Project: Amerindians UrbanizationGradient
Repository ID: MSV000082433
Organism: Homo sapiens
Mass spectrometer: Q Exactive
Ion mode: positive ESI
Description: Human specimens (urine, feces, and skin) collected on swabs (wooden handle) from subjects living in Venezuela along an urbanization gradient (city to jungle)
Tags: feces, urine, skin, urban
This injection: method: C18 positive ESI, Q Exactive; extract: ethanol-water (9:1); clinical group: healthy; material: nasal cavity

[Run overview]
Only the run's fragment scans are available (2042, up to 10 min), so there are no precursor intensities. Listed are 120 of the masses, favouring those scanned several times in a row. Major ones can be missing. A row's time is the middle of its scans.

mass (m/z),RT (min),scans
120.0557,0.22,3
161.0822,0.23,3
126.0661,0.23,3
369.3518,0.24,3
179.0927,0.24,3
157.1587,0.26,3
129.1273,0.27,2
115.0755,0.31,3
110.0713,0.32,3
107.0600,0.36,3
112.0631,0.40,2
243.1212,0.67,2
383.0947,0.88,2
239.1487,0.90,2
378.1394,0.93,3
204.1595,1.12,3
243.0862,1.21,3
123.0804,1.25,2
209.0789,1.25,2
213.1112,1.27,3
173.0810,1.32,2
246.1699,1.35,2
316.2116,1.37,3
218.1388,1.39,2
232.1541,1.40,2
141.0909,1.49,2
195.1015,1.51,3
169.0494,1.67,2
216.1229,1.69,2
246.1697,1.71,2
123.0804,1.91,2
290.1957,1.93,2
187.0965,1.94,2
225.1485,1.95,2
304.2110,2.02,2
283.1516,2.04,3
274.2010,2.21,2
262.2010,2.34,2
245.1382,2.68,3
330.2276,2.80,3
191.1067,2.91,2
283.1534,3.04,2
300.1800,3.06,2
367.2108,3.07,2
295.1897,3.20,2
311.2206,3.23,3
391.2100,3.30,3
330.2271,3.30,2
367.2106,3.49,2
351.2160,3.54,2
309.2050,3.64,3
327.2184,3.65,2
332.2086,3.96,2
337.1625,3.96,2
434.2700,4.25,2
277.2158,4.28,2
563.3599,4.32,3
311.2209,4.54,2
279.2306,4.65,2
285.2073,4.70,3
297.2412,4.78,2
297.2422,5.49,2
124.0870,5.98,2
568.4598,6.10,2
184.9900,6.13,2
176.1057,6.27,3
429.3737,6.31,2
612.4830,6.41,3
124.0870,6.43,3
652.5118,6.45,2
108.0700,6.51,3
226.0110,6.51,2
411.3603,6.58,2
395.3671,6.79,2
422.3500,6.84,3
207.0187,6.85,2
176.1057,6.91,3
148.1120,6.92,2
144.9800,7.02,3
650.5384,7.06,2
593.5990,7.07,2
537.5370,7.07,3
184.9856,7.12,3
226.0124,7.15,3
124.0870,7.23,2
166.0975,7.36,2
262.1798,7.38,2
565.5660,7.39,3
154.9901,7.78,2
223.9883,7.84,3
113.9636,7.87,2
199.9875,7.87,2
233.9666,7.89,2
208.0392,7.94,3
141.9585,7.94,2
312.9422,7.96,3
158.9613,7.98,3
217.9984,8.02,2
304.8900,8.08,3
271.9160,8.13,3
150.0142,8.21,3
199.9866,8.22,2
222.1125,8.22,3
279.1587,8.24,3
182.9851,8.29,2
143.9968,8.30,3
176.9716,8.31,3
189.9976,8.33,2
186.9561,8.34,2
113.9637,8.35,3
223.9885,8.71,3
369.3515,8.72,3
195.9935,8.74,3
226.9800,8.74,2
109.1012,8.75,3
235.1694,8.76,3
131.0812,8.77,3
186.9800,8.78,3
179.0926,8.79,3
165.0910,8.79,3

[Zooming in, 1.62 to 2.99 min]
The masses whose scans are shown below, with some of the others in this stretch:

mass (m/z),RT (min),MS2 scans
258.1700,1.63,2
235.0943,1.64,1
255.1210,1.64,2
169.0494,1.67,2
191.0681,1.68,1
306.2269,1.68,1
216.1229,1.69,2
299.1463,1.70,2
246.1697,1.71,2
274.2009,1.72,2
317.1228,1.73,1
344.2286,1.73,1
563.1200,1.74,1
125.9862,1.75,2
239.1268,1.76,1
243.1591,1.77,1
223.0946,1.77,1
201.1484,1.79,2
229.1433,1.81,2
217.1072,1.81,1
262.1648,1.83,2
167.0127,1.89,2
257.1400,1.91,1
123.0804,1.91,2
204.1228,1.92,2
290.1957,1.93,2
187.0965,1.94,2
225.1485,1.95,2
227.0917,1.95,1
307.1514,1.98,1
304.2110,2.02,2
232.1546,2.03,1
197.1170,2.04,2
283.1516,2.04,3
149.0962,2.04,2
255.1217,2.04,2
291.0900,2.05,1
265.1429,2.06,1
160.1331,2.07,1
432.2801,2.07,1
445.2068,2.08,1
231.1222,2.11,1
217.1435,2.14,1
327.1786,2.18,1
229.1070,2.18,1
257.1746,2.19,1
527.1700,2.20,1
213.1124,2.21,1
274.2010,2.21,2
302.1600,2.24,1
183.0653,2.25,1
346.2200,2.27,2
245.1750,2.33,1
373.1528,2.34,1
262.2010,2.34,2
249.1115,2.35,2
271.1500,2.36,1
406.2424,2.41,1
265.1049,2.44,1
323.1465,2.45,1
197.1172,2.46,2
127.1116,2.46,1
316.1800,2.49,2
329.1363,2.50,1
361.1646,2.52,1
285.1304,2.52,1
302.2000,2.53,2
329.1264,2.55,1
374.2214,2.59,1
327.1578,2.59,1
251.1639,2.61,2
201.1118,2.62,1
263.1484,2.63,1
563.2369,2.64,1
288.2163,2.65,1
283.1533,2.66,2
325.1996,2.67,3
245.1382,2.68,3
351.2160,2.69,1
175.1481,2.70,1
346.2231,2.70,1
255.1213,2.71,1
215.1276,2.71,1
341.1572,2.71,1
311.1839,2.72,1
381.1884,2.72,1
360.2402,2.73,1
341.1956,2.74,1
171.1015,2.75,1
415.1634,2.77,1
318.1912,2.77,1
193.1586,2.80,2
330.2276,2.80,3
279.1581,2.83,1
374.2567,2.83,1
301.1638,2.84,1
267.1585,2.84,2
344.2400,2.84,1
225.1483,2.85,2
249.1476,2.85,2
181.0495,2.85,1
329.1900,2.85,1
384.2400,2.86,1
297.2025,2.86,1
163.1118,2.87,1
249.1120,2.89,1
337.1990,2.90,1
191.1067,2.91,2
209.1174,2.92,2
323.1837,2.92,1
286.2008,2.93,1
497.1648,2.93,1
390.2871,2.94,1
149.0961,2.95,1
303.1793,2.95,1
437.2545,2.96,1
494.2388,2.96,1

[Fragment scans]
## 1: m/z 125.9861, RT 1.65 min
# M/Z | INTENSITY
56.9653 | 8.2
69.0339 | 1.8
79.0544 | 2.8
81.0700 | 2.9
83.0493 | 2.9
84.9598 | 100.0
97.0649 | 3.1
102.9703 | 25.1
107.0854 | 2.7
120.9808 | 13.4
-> Reads as calcium adduct ion (CaC3H4NO2+).

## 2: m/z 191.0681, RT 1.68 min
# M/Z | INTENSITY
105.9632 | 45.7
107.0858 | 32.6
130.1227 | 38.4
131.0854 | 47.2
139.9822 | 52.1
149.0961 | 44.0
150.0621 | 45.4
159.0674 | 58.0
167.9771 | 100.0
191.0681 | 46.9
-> Ion formula probably C9H12NaO3+. This scan alone may not settle the call. Some main peaks are unassigned, so the spectrum may be mixed.

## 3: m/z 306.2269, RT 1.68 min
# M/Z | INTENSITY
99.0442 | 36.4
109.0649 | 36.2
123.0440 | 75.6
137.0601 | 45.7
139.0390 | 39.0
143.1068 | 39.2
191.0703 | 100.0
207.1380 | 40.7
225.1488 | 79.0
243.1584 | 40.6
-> Ion formula probably C15H32NO5+. This scan alone may not settle the call.

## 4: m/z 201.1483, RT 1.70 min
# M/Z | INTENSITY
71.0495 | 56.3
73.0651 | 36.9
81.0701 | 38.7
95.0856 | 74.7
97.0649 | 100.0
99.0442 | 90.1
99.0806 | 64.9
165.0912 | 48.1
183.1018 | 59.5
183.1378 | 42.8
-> Losses from the precursor: H2O to 183.1378. Likely formula C11H20O3 ([M+H]+, ion C11H21O3+).

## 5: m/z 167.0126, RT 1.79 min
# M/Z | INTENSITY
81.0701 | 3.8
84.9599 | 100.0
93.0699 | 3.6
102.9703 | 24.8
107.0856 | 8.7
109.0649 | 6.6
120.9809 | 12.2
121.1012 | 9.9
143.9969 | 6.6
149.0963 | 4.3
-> Reads as inorganic or metal-containing ion.

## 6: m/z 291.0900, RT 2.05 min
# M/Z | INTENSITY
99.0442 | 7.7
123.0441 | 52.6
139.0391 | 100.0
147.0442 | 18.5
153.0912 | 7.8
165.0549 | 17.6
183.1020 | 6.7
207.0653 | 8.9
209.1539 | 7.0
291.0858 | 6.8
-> Formula candidates: C12H19O6S+ 0.55. Top candidate: [M+H]+ of C12H18O6S. Under C12H19O6S+: fragment formulas: 165.0549 C9H9O3+, 147.0442 C9H7O2+, 139.0391 C7H7O3+, 123.0441 C7H7O2+. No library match.

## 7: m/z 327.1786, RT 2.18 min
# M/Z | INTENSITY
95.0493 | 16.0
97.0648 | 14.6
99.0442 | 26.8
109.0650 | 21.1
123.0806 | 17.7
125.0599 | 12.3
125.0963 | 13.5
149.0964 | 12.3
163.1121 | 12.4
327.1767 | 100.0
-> Ion formula probably C15H28NaO6+. Another ion of the same compound would help confirm this.

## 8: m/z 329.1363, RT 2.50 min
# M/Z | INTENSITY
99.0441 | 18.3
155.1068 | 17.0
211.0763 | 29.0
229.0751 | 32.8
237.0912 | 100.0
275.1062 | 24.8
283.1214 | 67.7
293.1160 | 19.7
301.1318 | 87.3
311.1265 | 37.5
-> Losses from the precursor: H2O to 311.1265, 2 H2O to 293.1160, 3 H2O to 275.1062. Formula: undetermined. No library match.

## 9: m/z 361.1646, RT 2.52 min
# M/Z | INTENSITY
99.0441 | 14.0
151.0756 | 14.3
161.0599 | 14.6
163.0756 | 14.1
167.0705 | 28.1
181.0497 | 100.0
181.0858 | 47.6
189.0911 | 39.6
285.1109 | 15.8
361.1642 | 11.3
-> Likely formula C20H24O6 ([M+H]+, ion C20H25O6+).

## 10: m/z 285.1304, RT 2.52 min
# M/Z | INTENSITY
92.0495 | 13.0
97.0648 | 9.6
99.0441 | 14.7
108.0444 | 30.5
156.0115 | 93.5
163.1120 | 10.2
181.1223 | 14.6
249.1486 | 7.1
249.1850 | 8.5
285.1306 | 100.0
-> Ion formula probably C12H22NaO6+. Another ion of the same compound would help confirm this.

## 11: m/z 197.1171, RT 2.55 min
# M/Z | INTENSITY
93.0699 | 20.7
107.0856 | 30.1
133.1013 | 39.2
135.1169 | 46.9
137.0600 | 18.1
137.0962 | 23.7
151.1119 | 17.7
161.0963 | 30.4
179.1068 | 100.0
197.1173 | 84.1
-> Losses from the precursor: H2O to 179.1068, 2 H2O to 161.0963, CH2O2 to 151.1119, C2H4O2 to 137.0962. Assigned product ions: 179.1068 C11H15O2+, 135.1169 C10H15+. [M+H]+ of C11H16O3, probably Loliolide, CC1(C)CC(O)CC2(C)OC(=O)C=C12. Likely class: Benzofurans.
Structure candidates for C11H16O3 [M+H]+, most likely first:
Loliolide, CC1(C)CC(O)CC2(C)OC(=O)C=C12 (82%)
other (18%)

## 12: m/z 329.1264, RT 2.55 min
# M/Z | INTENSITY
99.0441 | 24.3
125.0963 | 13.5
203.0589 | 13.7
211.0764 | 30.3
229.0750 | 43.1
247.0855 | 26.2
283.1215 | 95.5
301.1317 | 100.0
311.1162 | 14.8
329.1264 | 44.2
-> Reads as metal adduct ion. This scan alone may not settle the call.

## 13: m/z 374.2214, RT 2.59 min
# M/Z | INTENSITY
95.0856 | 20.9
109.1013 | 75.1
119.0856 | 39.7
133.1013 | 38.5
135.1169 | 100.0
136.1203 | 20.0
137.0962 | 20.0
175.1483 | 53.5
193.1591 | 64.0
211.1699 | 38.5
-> Small ions: 135.1169 C10H15+, 119.0856 C9H11+, 109.1013 C8H13+, 95.0856 C7H11+. Formula: undetermined. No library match.

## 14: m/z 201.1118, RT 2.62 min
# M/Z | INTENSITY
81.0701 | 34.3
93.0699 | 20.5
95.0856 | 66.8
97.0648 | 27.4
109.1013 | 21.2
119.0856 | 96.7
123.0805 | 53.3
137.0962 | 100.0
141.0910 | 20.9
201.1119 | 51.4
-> Losses from the precursor: C2H4O2 to 141.0910, CH2O2 + H2O to 137.0962. Likely formula C10H16O4 ([M+H]+, ion C10H17O4+).

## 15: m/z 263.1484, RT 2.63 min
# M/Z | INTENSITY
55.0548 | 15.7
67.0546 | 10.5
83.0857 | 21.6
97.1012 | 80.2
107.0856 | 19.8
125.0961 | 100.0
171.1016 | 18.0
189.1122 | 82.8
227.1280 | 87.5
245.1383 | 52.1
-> Losses from the precursor: H2O to 245.1383, 2 H2O to 227.1280, C6H12O6 to 83.0857. Likely the lipid MG 9:1;O2 (C12H22O6, [M+H]+).

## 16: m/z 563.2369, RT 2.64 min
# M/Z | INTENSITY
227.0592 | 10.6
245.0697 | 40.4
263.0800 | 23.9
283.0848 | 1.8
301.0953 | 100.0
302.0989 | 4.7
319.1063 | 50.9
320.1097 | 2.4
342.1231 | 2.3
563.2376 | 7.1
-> Formula candidates: C29H36N2NaO8+ 0.12. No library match.

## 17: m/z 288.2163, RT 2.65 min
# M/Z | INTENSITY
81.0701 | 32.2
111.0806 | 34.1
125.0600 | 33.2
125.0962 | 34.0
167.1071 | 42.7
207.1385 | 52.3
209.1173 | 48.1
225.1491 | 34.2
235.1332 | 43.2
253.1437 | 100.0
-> Ion formula probably C15H30NO4+. This scan alone may not settle the call.

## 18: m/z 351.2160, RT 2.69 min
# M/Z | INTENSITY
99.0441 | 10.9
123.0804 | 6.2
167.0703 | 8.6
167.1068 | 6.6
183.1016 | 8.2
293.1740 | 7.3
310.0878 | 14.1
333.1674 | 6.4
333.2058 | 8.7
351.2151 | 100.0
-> Losses from the precursor: H2O to 333.2058. Composition C20H31O5+; not identified further. This scan alone may not settle the call.

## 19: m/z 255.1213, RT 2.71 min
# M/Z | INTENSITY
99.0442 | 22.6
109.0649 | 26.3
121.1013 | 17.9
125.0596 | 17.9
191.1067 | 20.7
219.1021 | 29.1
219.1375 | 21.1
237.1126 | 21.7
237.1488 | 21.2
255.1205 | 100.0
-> Losses from the precursor: CH2O2 + H2O to 191.1067. Formula candidates: C13H19O5+ 0.81. Top candidate: [M+H]+ of C13H18O5. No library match.

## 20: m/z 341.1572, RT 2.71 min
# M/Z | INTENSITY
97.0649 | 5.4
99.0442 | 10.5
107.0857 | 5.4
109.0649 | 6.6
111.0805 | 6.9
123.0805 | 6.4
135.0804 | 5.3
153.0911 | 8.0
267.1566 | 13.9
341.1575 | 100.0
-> Losses from the precursor: C2H2O3 to 267.1566. Likely formula C15H26O7 ([M+Na]+, ion C15H26NaO7+). Another ion of the same compound would help confirm this.

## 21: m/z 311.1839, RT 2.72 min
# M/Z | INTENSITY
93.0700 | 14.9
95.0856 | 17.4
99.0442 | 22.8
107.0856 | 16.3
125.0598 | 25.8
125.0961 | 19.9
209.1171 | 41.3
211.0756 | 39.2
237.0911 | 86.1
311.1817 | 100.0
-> Small ions: 107.0856 C8H11+, 95.0856 C7H11+, 93.0700 C7H9+. Formula: undetermined. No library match.

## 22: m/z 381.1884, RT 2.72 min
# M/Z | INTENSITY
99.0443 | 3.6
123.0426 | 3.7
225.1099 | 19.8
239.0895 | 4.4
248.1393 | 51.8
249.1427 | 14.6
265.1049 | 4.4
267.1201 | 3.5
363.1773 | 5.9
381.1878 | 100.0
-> Losses from the precursor: H2O to 363.1773. Likely formula C18H30O7 ([M+Na]+, ion C18H30NaO7+). This scan alone may not settle the call.

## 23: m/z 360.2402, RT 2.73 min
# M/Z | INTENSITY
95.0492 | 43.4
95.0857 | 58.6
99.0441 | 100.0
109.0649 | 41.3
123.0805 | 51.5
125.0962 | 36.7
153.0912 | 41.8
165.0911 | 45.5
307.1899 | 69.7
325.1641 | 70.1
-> Ion formula probably C18H34NO6+.

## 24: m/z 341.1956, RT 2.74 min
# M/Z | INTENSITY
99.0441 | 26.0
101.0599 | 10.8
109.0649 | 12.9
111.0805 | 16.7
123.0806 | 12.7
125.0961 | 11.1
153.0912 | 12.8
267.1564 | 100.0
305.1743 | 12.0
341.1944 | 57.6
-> Losses from the precursor: 2 H2O to 305.1743. Composition C18H29O6+; not identified further. This scan alone may not settle the call.

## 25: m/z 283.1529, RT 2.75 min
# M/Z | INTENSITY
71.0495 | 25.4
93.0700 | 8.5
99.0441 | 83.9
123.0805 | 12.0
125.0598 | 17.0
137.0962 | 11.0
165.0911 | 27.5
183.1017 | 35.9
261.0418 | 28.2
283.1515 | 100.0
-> Comes out with scan 20, and the two masses fit one molecule, C15H26O7, as [M+Na]+ there and [M+H-2H2O]+ here. Without that clue: Losses from the precursor: C6H10O4 to 137.0962. Small ions: 93.0700 C7H9+, 71.0495 C4H7O+. Formula: undetermined. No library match.

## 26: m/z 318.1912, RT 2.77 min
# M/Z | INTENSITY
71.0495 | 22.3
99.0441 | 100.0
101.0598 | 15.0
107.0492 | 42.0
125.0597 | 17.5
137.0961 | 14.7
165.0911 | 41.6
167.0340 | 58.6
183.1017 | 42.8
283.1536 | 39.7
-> Losses from the precursor: H2O + NH3 to 283.1536. Peaks explained: 183.1017 C10H15O3+, 167.0340 C8H7O4+, 99.0441 C5H7O2+. Likely formula C15H24O6 ([M+NH4]+, ion C15H28NO6+).

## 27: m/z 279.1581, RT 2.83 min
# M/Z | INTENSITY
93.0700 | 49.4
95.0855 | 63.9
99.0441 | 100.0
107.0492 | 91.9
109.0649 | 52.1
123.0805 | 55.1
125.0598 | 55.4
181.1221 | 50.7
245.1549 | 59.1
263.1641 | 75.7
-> Fragments: 107.0492 C7H7O+, 99.0441 C5H7O2+, 95.0855 C7H11+. Ion formula probably C16H23O4+.

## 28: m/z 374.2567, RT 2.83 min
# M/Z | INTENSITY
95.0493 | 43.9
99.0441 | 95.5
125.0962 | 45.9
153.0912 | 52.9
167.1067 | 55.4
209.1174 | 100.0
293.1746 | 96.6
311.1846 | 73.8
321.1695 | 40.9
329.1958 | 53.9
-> Assigned ions: 329.1958 C17H29O6+, 311.1846 C17H27O5+, 293.1746 C17H25O4+, 167.1067 C10H15O2+, 153.0912 C9H13O2+, 99.0441 C5H7O2+. Likely formula C19H32O6 ([M+NH4]+, ion C19H36NO6+).

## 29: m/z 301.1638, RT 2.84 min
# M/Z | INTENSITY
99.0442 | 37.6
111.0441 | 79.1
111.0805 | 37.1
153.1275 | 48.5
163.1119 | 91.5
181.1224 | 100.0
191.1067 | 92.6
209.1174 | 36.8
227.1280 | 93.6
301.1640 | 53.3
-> Comes out with scan 26, and together they fit one molecule, C15H24O6, as [M+NH4]+ there and [M+H]+ here. The ion is then C15H25O6+.

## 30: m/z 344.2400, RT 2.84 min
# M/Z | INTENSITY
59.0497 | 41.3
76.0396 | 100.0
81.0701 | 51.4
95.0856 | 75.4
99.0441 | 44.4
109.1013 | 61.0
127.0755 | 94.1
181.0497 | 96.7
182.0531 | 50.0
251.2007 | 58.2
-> Small ions: 109.1013 C8H13+, 95.0856 C7H11+, 81.0701 C6H9+, 76.0396 C2H6NO2+, 59.0497 C3H7O+. Formula: undetermined. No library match.

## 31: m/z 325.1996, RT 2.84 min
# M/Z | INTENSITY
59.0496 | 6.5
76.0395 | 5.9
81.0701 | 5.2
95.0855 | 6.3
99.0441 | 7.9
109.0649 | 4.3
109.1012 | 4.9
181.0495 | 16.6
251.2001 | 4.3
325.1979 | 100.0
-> Losses from the precursor: C2H2O3 to 251.2001. Small ions: 109.1012 C8H13+, 95.0855 C7H11+, 81.0701 C6H9+, 76.0395 C2H6NO2+, 59.0496 C3H7O+. Formula: undetermined. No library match.

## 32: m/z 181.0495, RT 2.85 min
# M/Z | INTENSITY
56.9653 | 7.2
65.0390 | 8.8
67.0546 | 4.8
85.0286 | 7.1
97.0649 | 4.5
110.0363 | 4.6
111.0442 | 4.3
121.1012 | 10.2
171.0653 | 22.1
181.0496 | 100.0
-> [M+H-H2O]+ of C9H10O5; best candidate, uncertain: Syringic acid, COc1cc(C(=O)O)cc(OC)c1O.
Structure candidates for C9H10O5 [M+H-H2O]+, most likely first:
Syringic acid, COc1cc(C(=O)O)cc(OC)c1O (56%)
3-Hydroxy-4,5-dimethoxybenzoic acid, COc1cc(C(=O)O)cc(O)c1OC (5%)
other (39%)

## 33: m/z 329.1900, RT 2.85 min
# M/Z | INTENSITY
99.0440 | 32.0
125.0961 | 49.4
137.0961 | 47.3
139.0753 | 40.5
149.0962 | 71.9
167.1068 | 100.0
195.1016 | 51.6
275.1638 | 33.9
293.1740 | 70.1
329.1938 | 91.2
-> Formula: undetermined. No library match.

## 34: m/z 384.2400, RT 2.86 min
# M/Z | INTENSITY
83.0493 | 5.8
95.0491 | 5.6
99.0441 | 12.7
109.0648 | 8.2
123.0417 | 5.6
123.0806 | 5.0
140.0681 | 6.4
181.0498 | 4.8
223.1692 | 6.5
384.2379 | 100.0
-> Formula candidates: C20H34NO6+ 0.09. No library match.

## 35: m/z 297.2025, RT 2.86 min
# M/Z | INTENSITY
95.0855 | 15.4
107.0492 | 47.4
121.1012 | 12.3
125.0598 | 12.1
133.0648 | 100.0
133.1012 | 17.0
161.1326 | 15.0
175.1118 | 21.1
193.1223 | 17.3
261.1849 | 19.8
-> Small ions: 95.0855 C7H11+. Formula: undetermined. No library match.

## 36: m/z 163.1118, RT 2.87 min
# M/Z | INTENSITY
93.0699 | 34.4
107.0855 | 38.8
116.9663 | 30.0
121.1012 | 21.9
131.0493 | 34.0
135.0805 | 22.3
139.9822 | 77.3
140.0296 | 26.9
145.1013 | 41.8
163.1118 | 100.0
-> Losses from the precursor: H2O to 145.1013. Composition C11H15O+; not identified further.

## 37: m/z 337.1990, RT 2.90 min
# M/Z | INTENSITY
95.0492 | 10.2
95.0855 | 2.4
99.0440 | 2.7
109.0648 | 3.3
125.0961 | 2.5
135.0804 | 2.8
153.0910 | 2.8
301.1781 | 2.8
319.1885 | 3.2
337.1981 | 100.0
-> Losses from the precursor: H2O to 319.1885, 2 H2O to 301.1781. Small ions: 95.0855 C7H11+. Formula: undetermined. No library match.

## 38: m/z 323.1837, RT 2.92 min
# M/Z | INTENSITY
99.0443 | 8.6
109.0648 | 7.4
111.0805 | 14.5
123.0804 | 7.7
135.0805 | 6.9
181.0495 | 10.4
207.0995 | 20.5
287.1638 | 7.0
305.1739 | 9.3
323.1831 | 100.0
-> Losses from the precursor: H2O to 305.1739, 2 H2O to 287.1638. Formula: undetermined. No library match.

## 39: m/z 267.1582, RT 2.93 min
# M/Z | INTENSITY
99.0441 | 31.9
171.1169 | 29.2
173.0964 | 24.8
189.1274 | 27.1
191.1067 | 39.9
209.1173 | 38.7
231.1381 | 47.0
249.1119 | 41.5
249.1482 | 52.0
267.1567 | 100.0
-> Losses from the precursor: H2O to 249.1482, 2 H2O to 231.1381. Formula: undetermined. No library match.

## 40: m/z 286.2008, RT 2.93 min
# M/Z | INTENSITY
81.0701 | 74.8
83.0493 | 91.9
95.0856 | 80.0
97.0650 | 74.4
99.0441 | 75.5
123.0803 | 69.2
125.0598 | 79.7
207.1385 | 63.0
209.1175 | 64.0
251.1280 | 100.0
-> Ion formula probably C15H28NO4+.

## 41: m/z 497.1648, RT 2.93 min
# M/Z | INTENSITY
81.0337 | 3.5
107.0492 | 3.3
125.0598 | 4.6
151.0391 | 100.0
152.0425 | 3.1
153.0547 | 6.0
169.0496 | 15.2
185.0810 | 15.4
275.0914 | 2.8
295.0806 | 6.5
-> Assigned product ions: 185.0810 C9H13O4+, 151.0391 C8H7O3+. Tentatively COc1cc(C(=O)OCC2OC(Oc3cc(OC)c(OC)c(OC)c3)C(O)C(O)C2O)ccc1O or a related isomer (C23H28O12, [M+H]+).

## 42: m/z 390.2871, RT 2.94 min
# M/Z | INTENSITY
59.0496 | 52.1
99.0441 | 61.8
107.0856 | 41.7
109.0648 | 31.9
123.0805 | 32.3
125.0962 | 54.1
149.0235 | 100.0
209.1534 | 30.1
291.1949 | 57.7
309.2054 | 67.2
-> Ion formula probably C20H40NO6+. This scan alone may not settle the call.

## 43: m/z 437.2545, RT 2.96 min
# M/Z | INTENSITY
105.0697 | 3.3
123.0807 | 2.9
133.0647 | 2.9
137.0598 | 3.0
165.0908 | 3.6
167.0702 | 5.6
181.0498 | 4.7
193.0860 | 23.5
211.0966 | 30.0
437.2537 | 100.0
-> Formula candidates: C24H37O7+ 0.71; C25H33N4O3+ 0.11. Top candidate: [M+H]+ of C24H36O7. Under C24H37O7+: assigned ions: 211.0966 C11H15O4+, 193.0860 C11H13O3+, 181.0498 C9H9O4+, 167.0702 C9H11O3+. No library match.

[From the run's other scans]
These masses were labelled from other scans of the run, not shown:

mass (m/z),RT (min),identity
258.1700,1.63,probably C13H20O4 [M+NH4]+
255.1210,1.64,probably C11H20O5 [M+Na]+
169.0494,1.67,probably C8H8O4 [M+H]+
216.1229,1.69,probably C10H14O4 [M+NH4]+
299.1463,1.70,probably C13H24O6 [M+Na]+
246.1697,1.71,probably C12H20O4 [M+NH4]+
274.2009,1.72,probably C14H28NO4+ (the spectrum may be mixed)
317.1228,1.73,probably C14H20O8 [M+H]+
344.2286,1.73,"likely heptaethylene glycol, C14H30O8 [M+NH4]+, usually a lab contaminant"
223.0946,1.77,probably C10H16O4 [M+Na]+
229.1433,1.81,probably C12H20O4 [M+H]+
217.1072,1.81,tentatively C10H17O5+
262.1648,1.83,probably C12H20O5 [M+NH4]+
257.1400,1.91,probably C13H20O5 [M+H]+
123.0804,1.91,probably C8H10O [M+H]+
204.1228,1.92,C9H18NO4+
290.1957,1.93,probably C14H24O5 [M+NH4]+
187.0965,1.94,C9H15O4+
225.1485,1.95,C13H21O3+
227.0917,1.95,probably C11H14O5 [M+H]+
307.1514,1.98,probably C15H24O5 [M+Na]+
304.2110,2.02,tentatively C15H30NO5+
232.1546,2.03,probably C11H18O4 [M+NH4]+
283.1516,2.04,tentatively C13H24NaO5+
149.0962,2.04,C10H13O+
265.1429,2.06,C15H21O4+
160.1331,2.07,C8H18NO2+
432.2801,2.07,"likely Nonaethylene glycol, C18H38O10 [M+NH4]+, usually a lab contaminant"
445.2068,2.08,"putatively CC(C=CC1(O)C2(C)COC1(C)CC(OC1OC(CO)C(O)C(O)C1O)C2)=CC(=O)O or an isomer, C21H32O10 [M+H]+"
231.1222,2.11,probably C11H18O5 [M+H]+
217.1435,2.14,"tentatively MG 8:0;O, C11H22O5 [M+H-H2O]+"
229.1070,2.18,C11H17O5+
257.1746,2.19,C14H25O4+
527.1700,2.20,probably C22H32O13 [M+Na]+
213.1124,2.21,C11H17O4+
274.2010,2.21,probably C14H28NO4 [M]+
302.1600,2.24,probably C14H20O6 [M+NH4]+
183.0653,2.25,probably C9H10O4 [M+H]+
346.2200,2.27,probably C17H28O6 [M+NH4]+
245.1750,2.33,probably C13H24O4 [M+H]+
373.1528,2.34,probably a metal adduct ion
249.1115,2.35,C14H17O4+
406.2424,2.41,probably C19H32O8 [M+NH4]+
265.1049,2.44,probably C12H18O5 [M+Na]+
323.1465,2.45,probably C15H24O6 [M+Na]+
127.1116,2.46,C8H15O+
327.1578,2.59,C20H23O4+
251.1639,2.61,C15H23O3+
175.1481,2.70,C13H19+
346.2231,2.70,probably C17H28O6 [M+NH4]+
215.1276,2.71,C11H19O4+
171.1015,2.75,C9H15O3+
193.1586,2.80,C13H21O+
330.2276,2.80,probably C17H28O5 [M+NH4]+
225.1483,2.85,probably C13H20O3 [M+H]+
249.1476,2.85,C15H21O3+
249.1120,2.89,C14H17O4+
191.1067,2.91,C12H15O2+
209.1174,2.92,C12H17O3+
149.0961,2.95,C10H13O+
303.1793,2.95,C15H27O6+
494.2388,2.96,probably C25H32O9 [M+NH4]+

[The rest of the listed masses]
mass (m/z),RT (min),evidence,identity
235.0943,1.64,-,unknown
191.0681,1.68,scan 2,tentatively C9H12NaO3+ (the spectrum may be mixed)
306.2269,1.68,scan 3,tentatively C15H32NO5+
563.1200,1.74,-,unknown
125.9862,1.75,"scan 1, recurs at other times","probably a calcium adduct ion (perhaps background, or a peak's tail)"
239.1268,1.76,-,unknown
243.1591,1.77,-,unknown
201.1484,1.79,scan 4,probably C11H20O3 [M+H]+
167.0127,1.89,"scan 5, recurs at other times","probably an inorganic or metal-containing ion (perhaps background, or a peak's tail)"
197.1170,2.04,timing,probably [M+H-H2O]+ of the molecule that gives 232.1546 (C11H18O4)
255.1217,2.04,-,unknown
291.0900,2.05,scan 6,unknown
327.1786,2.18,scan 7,tentatively C15H28NaO6+
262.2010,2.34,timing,probably [M+NH4]+ of the molecule that gives 245.1750 (C13H24O4)
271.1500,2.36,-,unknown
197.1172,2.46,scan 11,"likely Loliolide, C11H16O3 [M+H]+"
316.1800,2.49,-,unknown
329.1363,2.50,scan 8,unknown
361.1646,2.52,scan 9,probably C20H24O6 [M+H]+
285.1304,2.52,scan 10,tentatively C12H22NaO6+
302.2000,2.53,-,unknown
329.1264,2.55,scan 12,probably a metal adduct ion
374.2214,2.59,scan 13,unknown
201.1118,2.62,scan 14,probably C10H16O4 [M+H]+
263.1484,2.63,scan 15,"likely MG 9:1;O2, C12H22O6 [M+H]+"
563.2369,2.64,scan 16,unknown
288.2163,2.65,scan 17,tentatively C15H30NO4+
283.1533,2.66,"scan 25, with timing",probably [M+H-2H2O]+ of the molecule that gives 341.1572 (C15H26O7)
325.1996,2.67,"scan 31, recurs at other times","unknown (perhaps background, or a peak's tail)"
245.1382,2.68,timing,probably [M+H-H2O]+ of the molecule that gives 263.1484 (likely MG 9:1;O2)
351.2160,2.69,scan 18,probably C20H31O5+
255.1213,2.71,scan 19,unknown
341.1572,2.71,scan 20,probably C15H26O7 [M+Na]+
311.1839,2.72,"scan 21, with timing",probably [M+H-H2O]+ of the molecule that gives 346.2231 (C17H28O6)
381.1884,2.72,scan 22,probably C18H30O7 [M+Na]+
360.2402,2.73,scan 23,tentatively C18H34NO6+
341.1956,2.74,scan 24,probably C18H29O6+
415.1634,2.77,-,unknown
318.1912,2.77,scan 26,probably C15H24O6 [M+NH4]+
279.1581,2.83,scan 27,tentatively C16H23O4+
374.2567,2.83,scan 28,probably C19H32O6 [M+NH4]+
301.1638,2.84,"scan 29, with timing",probably [M+H]+ of the molecule that gives 318.1912 (C15H24O6)
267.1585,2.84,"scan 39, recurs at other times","unknown (perhaps background, or a peak's tail)"
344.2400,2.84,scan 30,unknown
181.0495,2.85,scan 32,"tentatively Syringic acid, C9H10O5 [M+H-H2O]+"
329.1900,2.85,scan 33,unknown
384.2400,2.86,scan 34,unknown
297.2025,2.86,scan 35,unknown
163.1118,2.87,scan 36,C11H15O+
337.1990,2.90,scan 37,unknown
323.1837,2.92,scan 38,unknown
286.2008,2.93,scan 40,tentatively C15H28NO4+
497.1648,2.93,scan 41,"tentatively COc1cc(C(=O)OCC2OC(Oc3cc(OC)c(OC)c(OC)c3)C(O)C(O)C2O)ccc1O or an isomer, C23H28O12 [M+H]+"
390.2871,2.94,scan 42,tentatively C20H40NO6+
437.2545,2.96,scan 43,unknown

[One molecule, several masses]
- At 2.03 min, 2 masses probably come from one molecule, C11H18O4: 232.1546 [M+NH4]+ and 197.1170 [M+H-H2O]+.
- At 2.33 min, 2 masses probably come from one molecule, C13H24O4: 245.1750 [M+H]+ and 262.2010 [M+NH4]+.
- At 2.63 min, 2 masses probably come from one molecule, likely MG 9:1;O2 (C12H22O6): 263.1484 [M+H]+ and 245.1382 [M+H-H2O]+.
- At 2.70 min, 2 masses probably come from one molecule, C17H28O6: 346.2231 [M+NH4]+ and 311.1839 [M+H-H2O]+.
- At 2.71 min, 2 masses probably come from one molecule, C15H26O7: 341.1572 [M+Na]+ and 283.1533 [M+H-2H2O]+.
- At 2.77 min, 2 masses probably come from one molecule, C15H24O6: 318.1912 [M+NH4]+ and 301.1638 [M+H]+.